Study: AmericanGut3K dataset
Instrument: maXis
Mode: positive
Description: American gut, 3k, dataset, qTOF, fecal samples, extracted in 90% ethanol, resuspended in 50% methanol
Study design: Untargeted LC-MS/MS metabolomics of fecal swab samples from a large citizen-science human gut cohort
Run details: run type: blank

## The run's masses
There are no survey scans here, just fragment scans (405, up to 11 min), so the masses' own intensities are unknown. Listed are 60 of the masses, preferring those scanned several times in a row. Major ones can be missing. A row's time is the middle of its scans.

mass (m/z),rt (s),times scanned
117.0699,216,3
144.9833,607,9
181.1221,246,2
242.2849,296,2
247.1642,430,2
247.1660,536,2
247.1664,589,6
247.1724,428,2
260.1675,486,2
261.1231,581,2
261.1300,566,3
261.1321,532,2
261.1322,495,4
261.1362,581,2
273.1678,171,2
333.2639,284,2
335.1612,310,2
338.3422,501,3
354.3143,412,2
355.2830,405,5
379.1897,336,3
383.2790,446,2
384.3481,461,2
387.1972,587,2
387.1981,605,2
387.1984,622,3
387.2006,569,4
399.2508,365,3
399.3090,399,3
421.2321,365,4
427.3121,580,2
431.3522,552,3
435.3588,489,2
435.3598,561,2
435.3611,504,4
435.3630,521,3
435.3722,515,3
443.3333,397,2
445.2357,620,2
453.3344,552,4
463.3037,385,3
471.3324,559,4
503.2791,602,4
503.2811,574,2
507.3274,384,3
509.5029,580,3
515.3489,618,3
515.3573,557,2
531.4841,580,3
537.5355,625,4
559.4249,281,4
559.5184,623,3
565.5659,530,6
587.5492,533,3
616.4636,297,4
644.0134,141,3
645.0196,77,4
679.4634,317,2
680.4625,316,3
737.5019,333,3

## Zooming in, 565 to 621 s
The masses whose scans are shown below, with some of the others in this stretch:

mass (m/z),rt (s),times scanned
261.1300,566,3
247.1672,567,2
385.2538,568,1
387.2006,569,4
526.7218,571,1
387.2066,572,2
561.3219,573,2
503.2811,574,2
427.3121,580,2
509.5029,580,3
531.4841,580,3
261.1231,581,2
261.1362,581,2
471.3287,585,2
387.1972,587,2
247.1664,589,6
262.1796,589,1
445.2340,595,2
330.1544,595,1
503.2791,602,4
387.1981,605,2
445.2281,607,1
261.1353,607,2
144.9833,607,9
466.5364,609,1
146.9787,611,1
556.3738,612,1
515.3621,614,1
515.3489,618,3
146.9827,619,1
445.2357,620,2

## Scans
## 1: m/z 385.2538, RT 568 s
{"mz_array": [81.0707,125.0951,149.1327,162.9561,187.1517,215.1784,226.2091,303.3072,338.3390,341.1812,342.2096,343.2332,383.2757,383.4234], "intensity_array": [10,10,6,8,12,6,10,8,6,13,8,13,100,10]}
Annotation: Small ions: 149.1327 C11H17+, 81.0707 C6H9+.

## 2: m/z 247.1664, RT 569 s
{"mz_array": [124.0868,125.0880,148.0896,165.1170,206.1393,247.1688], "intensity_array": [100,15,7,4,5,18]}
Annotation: The ion is C12H19N6+. This scan alone may not settle the call. Confidence 0.97.
Peak formulas, by exact mass:
  247.1688 = C12H19N6+ precursor
  206.1393 = C10H16N5+ (C2H3N lost)
  124.0868 = C6H10N3+ (C6H9N3 lost)

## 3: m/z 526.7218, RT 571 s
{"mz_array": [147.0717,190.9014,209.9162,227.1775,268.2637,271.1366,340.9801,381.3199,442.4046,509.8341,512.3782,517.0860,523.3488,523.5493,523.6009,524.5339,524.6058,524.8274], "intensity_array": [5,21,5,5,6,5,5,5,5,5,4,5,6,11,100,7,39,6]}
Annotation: Likely inorganic or metal-containing ion. Confidence 0.80.

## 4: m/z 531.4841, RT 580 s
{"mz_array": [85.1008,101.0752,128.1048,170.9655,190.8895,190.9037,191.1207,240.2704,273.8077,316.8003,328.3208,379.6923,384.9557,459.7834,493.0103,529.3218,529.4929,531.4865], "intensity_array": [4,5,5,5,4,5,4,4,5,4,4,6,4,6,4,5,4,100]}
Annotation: Tentative composition C32H64N2NaO2+. Another ion of the same compound would help confirm this.

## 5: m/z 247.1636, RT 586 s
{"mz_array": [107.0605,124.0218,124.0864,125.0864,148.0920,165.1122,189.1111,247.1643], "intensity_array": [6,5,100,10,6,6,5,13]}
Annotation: Tentative composition C11H23N2O4+. This scan alone may not settle the call. Much of the strong signal is not assigned to this ion.

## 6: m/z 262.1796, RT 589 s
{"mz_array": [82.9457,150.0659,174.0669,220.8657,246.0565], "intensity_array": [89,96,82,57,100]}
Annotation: Tentative composition C16H24NO2+.

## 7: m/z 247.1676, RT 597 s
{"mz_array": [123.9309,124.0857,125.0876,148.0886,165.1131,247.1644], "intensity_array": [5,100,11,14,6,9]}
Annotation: Tentative composition C12H19N6+. This scan alone may not settle the call. Confidence 0.83.
Peak formulas, by exact mass:
  247.1644 = C12H19N6+ precursor
  165.1131 = C8H13N4+ (C4H6N2 lost)
  124.0857 = C6H10N3+ (C6H9N3 lost)

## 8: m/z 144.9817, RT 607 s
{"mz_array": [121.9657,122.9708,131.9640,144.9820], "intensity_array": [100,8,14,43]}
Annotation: Likely inorganic or metal-containing ion. Confidence 0.80.

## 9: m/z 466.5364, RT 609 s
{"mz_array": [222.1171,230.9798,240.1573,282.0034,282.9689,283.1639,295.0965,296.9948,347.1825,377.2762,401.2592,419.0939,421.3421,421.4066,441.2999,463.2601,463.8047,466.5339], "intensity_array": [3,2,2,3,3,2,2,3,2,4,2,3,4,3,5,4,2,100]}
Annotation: Tentative composition C32H68N+. This scan alone may not settle the call.

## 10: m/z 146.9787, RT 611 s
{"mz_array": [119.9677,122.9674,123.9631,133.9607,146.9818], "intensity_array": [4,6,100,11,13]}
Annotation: Likely inorganic or metal-containing ion. Confidence 0.80.

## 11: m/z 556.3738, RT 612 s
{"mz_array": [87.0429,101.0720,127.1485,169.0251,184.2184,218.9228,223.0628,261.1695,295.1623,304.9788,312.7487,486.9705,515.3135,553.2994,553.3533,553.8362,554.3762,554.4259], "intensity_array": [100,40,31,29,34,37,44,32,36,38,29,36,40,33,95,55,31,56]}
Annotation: Small ions: 127.1485 C9H19+, 87.0429 C4H7O2+.

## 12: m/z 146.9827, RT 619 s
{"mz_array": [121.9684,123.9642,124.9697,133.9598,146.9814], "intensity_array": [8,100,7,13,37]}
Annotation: Likely inorganic or metal-containing ion. Confidence 0.80.

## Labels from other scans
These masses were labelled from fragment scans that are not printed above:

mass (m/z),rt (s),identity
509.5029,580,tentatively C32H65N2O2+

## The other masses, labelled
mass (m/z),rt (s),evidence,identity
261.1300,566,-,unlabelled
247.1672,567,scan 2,probably C12H19N6+
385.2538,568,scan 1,unlabelled
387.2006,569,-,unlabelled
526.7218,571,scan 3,probably an inorganic or metal-containing ion
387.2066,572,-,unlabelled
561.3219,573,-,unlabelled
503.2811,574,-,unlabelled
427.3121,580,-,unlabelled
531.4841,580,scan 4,tentatively C32H64N2NaO2+
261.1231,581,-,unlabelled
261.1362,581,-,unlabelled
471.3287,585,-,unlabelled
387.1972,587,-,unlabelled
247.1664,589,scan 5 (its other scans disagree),tentatively C11H23N2O4+ (the spectrum may be mixed)
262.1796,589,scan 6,tentatively C16H24NO2+
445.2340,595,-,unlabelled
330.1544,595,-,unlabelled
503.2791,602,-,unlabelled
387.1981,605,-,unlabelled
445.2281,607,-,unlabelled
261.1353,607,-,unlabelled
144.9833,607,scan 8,probably an inorganic or metal-containing ion
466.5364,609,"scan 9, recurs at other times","tentatively C32H68N+ (perhaps background, or a peak's tail)"
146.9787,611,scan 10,probably an inorganic or metal-containing ion
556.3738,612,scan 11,unlabelled
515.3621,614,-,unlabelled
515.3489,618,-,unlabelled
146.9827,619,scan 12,probably an inorganic or metal-containing ion
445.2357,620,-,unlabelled